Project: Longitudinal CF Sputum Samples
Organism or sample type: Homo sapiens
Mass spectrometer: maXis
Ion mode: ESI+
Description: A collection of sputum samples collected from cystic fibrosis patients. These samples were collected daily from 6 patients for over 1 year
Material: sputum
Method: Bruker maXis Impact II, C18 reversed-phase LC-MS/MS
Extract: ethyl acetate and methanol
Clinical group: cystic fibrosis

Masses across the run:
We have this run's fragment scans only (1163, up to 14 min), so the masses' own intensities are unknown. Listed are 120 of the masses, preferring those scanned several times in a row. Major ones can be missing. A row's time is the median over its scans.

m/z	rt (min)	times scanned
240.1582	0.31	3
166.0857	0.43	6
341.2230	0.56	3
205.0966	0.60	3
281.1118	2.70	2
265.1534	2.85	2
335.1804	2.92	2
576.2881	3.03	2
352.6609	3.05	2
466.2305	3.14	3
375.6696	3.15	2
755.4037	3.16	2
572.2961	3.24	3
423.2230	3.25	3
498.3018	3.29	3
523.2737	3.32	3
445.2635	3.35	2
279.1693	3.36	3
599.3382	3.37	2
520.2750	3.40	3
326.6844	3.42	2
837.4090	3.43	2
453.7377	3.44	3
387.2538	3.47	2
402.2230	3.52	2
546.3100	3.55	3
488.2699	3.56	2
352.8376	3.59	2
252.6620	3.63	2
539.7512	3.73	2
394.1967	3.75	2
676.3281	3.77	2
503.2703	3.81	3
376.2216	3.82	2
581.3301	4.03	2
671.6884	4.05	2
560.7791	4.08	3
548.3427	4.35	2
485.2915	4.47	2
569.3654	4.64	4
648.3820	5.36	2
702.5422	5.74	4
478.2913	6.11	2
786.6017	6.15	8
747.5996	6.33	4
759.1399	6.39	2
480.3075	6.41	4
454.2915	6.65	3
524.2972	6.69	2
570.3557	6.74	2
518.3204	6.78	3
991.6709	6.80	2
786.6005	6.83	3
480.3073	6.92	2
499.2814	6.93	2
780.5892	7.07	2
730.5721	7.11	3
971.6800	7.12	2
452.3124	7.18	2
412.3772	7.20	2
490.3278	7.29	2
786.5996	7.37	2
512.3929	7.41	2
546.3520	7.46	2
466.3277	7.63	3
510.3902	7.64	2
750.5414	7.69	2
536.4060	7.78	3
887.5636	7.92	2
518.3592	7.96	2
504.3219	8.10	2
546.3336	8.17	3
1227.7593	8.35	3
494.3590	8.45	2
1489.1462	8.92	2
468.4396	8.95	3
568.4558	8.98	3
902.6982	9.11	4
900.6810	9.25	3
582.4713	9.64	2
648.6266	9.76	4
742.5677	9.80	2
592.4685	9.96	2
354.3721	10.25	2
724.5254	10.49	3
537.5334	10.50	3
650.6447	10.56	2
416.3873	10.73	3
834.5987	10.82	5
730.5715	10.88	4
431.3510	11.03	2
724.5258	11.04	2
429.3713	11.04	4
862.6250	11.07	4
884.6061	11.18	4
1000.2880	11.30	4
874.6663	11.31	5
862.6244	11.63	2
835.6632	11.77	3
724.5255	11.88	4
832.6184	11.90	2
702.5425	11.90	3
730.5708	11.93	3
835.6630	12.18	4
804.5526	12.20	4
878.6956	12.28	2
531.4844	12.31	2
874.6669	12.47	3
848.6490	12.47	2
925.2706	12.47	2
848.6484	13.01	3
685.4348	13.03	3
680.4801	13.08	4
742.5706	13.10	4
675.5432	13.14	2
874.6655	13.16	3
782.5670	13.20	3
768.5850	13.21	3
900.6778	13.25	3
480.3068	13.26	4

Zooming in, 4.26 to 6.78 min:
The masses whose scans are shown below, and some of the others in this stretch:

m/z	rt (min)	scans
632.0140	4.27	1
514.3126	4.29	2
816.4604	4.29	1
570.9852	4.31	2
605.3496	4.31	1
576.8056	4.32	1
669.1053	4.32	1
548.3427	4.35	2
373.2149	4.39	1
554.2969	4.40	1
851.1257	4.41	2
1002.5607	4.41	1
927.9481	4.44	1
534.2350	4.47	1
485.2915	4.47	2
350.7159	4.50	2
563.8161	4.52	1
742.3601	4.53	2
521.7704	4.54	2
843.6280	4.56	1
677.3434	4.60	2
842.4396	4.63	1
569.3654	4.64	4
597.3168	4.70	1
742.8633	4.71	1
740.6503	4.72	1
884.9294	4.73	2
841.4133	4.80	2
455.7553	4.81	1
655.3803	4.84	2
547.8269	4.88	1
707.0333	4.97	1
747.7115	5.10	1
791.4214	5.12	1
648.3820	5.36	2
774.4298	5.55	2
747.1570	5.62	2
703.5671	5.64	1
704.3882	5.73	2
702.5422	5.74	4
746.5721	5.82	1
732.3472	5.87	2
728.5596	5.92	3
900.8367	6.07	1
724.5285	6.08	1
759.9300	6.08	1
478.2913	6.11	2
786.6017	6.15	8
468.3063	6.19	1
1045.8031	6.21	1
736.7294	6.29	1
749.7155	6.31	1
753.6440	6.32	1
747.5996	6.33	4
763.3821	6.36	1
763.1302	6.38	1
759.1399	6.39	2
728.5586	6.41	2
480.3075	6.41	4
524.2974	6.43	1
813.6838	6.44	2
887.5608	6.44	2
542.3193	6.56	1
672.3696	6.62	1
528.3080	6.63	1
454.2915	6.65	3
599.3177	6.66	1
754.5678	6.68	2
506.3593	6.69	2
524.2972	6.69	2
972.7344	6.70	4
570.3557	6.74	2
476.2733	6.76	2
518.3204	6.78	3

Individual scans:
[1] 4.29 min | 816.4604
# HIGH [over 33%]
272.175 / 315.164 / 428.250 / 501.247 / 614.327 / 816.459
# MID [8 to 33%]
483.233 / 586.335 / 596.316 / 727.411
Tentative composition C39H62N9O10+. Confidence 0.52.
Peak formulas, by exact mass:
m/z 816.459 C39H62N9O10+ (precursor)
m/z 727.411 C36H55N8O8+ (loss of C3H7NO2)
m/z 614.327 C30H44N7O7+
m/z 586.335 C33H48NO8+
m/z 501.247 C28H37O8+
m/z 272.175 C16H22N3O+

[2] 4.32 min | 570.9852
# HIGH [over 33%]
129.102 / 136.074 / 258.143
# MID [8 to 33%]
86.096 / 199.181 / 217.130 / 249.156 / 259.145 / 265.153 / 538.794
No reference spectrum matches. No formula scored well. Small ions: 129.102 C6H13N2O+, 86.096 C5H12N+.

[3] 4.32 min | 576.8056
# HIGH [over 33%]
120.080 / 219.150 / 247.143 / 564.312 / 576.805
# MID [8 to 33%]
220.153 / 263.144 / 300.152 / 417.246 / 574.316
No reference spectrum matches. No formula scored well. Small ions: 120.080 C8H10N+.

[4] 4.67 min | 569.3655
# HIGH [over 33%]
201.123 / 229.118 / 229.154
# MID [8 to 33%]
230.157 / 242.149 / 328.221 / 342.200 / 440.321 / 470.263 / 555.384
Tentative composition C27H49N6O7+. This scan alone may not settle the call. Confidence 0.68.
Peak formulas, by exact mass:
m/z 440.321 C22H42N5O4+
m/z 328.221 C16H30N3O4+
m/z 242.149 C11H20N3O3+
m/z 229.154 C11H21N2O3+
m/z 229.118 C10H17N2O4+
m/z 201.123 C9H17N2O3+

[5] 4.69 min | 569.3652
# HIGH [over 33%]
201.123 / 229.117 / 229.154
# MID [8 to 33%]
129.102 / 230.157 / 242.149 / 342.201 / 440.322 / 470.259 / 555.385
Tentative composition C27H49N6O7+. This scan alone may not settle the call. Confidence 0.66.
Peak formulas, by exact mass:
m/z 470.259 C21H36N5O7+ (loss of C6H13N)
m/z 440.322 C22H42N5O4+
m/z 342.201 C16H28N3O5+
m/z 242.149 C11H20N3O3+
m/z 229.154 C11H21N2O3+
m/z 229.117 C10H17N2O4+
m/z 201.123 C9H17N2O3+
m/z 129.102 C6H13N2O+

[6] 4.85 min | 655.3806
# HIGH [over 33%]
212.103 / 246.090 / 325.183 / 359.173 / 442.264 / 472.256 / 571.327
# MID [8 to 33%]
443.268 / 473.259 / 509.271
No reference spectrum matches. No formula scored well.

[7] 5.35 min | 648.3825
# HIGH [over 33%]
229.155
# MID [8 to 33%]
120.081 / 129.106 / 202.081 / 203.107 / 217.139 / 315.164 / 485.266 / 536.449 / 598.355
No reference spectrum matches. No formula scored well. Small ions: 120.081 C8H10N+.

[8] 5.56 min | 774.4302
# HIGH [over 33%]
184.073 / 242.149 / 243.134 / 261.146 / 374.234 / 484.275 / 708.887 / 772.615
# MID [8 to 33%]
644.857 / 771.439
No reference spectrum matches. No formula scored well.

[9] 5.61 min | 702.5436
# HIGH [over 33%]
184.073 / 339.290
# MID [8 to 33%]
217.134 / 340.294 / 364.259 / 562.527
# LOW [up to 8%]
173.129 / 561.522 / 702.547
Tentative composition C39H77NO7P+. This scan alone may not settle the call. Confidence 0.72.
Peak formulas, by exact mass:
m/z 702.547 C39H77NO7P+ (precursor)
m/z 561.522 C37H69O3+
m/z 364.259 C18H39NO4P+
m/z 339.290 C24H37N+•

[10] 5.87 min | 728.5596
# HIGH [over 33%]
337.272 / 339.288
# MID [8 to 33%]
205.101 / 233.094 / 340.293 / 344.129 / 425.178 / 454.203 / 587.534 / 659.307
Tentative composition C41H79NO7P+. This scan alone may not settle the call.

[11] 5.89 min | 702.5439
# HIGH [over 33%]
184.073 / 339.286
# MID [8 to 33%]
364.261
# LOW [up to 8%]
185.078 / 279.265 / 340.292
The ion is C39H77NO7P+. Confidence 0.92. Class: Glycerophospholipids. This scan alone may not settle the call.

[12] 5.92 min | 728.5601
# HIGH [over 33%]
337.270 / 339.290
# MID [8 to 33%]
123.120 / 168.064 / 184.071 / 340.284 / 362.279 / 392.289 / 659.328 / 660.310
Tentative composition C41H79NO7P+. Confidence 0.87. Class: Glycerophospholipids. This scan alone may not settle the call.
Peak formulas, by exact mass:
m/z 362.279 C19H41NO3P+
m/z 340.284 C20H38NO3+
m/z 339.290 C24H37N+•

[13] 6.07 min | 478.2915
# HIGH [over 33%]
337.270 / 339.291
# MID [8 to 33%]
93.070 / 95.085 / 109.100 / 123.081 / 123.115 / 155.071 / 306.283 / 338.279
The ion is C23H45NO7P+.

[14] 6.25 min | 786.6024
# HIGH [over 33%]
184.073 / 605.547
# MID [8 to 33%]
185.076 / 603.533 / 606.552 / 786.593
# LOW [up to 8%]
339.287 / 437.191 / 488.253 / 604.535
The ion is C44H85NO8P+. Confidence 0.98. Class: Glycerophospholipids.
Peak formulas, by exact mass:
m/z 786.593 C44H85NO8P+ (precursor)
m/z 605.547 C39H73O4+
m/z 603.533 C39H71O4+
m/z 339.287 C21H39O3+

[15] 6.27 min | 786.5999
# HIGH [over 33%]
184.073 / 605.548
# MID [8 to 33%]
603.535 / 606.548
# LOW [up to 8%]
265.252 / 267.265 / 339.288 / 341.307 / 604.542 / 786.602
[M+H]+ of PC 36:2, C44H84NO8P (rule-based lipid annotation).
Peak formulas, by exact mass:
m/z 786.602 C44H85NO8P+ (precursor)
m/z 605.548 C39H73O4+
m/z 603.535 C42H69NO+•
m/z 339.288 C21H39O3+
m/z 265.252 C18H33O+

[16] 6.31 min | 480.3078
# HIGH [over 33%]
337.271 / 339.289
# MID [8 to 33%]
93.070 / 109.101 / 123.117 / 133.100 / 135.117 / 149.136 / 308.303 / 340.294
The ion is C23H47NO7P+. Confidence 0.91. Class: Glycerophospholipids.
Peak formulas, by exact mass:
m/z 339.289 C21H39O3+
m/z 135.117 C10H15+
m/z 133.100 C10H13+
m/z 123.117 C9H15+
m/z 109.101 C8H13+
m/z 93.070 C7H9+

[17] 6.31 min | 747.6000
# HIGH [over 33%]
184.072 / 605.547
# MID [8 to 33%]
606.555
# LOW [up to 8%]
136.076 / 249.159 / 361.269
Tentative composition C41H84N2O7P+. Confidence 0.69.
Peak formulas, by exact mass:
m/z 606.555 C35H77NO4P+
m/z 605.547 C39H73O4+
m/z 249.159 C14H21N2O2+
m/z 136.076 C8H10NO+

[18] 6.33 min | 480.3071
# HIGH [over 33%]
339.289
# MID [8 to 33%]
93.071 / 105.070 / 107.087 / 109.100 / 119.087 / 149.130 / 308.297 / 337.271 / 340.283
The ion is C23H47NO7P+.

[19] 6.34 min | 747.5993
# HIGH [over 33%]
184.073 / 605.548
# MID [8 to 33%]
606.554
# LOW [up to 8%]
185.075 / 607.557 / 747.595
Tentative composition C41H84N2O7P+. This scan alone may not settle the call. Confidence 0.80.
Peak formulas, by exact mass:
m/z 747.595 C41H84N2O7P+ (precursor)
m/z 605.548 C39H73O4+

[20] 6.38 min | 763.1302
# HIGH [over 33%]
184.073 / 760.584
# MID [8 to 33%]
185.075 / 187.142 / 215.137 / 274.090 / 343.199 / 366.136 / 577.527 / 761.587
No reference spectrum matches. No formula scored well.

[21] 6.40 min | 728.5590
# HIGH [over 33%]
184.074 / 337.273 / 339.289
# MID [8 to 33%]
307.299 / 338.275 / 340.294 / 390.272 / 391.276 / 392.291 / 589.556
[M+H]+ of PE O-36:3, C41H78NO7P. Confidence 0.91.
Peak formulas, by exact mass:
m/z 392.291 C20H43NO4P+
m/z 339.289 C21H39O3+
m/z 337.273 C21H37O3+
m/z 307.299 C21H39O+

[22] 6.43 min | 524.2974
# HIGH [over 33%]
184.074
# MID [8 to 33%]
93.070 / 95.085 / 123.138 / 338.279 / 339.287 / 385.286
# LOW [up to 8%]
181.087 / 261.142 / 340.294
Tentative composition C24H47NO9P+.

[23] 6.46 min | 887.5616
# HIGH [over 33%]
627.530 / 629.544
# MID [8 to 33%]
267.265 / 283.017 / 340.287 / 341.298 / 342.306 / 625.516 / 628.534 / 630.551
Tentative composition C47H84O13P+. This scan alone may not settle the call.

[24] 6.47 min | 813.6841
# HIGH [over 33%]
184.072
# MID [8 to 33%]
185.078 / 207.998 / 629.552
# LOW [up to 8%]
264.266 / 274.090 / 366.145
Lipid: SM 42:2;O2 (C47H93N2O6P, [M+H]+).

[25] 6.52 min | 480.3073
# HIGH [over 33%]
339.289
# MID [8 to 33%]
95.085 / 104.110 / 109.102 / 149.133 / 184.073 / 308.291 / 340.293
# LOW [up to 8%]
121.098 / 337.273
The ion is C23H47NO7P+. Confidence 0.99. Class: Glycerophospholipids.
Peak formulas, by exact mass:
m/z 339.289 C21H39O3+
m/z 337.273 C21H37O3+
m/z 149.133 C11H17+
m/z 95.085 C7H11+

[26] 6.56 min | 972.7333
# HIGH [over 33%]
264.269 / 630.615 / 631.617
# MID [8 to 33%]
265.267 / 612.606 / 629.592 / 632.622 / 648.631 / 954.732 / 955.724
The ion is C54H102NO13+. This scan alone may not settle the call.

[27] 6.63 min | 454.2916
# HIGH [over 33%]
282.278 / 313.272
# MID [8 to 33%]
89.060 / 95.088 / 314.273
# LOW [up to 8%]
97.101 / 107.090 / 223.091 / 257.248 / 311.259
Level 3: LPE 16:0 | C21H44NO7P | [M+H]+. Branching and the place of the chain on the backbone are not determined.
Peak formulas, by exact mass:
m/z 313.272 C19H37O3+
m/z 282.278 C18H36NO+
m/z 97.101 C7H13+
m/z 89.060 C4H9O2+

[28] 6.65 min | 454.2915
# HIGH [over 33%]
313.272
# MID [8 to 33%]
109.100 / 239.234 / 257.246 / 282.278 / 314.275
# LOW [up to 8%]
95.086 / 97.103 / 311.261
Lipid: LPE 16:0 (C21H44NO7P, [M+H]+).
Peak formulas, by exact mass:
m/z 313.272 C19H37O3+
m/z 282.278 C18H36NO+
m/z 257.246 C16H33O2+
m/z 109.100 C8H13+

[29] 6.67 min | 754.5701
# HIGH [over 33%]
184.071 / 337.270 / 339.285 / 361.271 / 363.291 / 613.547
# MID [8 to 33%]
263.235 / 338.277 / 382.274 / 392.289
Tentative composition C43H81NO7P+. This scan alone may not settle the call.

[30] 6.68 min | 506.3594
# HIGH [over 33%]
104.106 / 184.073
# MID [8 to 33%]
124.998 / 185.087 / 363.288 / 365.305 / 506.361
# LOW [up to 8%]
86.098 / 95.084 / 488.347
Tentatively the lipid LPC O-18:2 (C26H52NO6P, [M+H]+). Confidence 0.63.
Peak formulas, by exact mass:
m/z 506.361 C26H53NO6P+ (precursor)
m/z 488.347 C26H51NO5P+ (loss of H2O)
m/z 365.305 C23H41O3+
m/z 363.288 C23H39O3+
m/z 104.106 C5H14NO+

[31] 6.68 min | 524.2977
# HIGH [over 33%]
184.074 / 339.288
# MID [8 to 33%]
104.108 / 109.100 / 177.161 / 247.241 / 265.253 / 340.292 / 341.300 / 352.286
Likely formula C24H46NO9P ([M+H]+, ion C24H47NO9P+). Confidence 0.83. Class: Glycerophospholipids. This scan alone may not settle the call.
Peak formulas, by exact mass:
m/z 339.288 C21H39O3+
m/z 247.241 C18H31+
m/z 109.100 C8H13+

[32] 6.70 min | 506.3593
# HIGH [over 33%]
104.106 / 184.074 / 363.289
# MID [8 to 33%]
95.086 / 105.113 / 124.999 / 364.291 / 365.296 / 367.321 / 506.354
The ion is C26H53NO6P+.

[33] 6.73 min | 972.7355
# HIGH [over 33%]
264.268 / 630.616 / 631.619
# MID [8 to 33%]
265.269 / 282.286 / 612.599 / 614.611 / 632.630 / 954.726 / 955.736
Likely formula C54H101NO13 ([M+H]+, ion C54H102NO13+). Confidence 0.95. Class: Sphingolipids.
Peak formulas, by exact mass:
m/z 632.630 C42H82NO2+
m/z 630.616 C42H80NO2+
m/z 264.268 C18H34N+

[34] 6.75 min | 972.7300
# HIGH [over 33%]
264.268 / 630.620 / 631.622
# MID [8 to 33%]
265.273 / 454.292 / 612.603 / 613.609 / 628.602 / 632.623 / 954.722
The ion is C54H102NO13+. Confidence 0.99. Class: Sphingolipids.
Peak formulas, by exact mass:
m/z 954.722 C54H100NO12+ (loss of H2O)
m/z 628.602 C42H78NO2+
m/z 613.609 C39H81O4+
m/z 454.292 C28H40NO4+
m/z 264.268 C18H34N+

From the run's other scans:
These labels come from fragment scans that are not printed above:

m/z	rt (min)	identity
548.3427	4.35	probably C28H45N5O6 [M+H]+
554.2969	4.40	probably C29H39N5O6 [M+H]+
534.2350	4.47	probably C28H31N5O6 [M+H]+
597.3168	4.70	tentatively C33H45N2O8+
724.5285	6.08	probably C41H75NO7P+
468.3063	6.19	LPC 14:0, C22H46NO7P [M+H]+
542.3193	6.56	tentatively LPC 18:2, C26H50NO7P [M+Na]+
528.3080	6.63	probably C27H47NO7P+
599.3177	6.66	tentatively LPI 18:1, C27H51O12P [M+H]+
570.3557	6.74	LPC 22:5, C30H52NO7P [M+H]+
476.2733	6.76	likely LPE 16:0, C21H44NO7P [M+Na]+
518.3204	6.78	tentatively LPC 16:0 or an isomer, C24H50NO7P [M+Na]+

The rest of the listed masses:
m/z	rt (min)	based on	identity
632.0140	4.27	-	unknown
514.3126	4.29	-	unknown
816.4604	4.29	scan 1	tentatively C39H62N9O10+
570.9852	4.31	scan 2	unknown
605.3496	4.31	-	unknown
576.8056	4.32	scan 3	unknown
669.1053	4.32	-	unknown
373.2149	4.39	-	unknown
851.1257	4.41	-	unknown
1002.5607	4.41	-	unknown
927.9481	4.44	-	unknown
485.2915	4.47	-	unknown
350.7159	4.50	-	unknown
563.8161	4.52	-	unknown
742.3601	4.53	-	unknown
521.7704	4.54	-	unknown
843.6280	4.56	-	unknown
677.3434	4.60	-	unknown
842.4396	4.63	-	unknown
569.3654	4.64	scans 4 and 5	tentatively C27H49N6O7+
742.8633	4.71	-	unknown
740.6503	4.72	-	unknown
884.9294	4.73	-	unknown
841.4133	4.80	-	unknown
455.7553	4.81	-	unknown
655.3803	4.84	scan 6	unknown
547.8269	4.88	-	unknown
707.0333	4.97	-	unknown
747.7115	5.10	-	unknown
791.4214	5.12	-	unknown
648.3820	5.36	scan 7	unknown
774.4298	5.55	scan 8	unknown
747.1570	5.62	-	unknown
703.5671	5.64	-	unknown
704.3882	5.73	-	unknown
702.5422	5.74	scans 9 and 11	tentatively C39H77NO7P+
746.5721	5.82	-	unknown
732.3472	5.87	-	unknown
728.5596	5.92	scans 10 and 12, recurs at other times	tentatively C41H79NO7P+ (perhaps background, or a peak's tail)
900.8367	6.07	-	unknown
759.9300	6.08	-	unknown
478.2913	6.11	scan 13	probably C23H45NO7P+
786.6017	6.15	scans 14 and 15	PC 36:2, C44H84NO8P [M+H]+
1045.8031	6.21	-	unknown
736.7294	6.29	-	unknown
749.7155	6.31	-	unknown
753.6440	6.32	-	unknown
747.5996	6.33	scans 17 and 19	tentatively C41H84N2O7P+
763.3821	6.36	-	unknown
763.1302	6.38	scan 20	unknown
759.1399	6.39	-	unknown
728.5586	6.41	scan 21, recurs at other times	PE O-36:3, C41H78NO7P [M+H]+ (perhaps background, or a peak's tail)
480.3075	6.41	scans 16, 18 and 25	C23H47NO7P+
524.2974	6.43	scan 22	tentatively C24H47NO9P+
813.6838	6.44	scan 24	SM 42:2;O2, C47H93N2O6P [M+H]+
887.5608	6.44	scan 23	tentatively C47H84O13P+
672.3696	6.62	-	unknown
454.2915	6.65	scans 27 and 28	LPE 16:0, C21H44NO7P [M+H]+
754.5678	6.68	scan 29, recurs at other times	tentatively C43H81NO7P+ (perhaps background, or a peak's tail)
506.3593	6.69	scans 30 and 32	tentatively LPC O-18:2, C26H52NO6P [M+H]+
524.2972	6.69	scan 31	probably C24H46NO9P [M+H]+
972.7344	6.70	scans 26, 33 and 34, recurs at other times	probably C54H101NO13 [M+H]+ (perhaps background, or a peak's tail)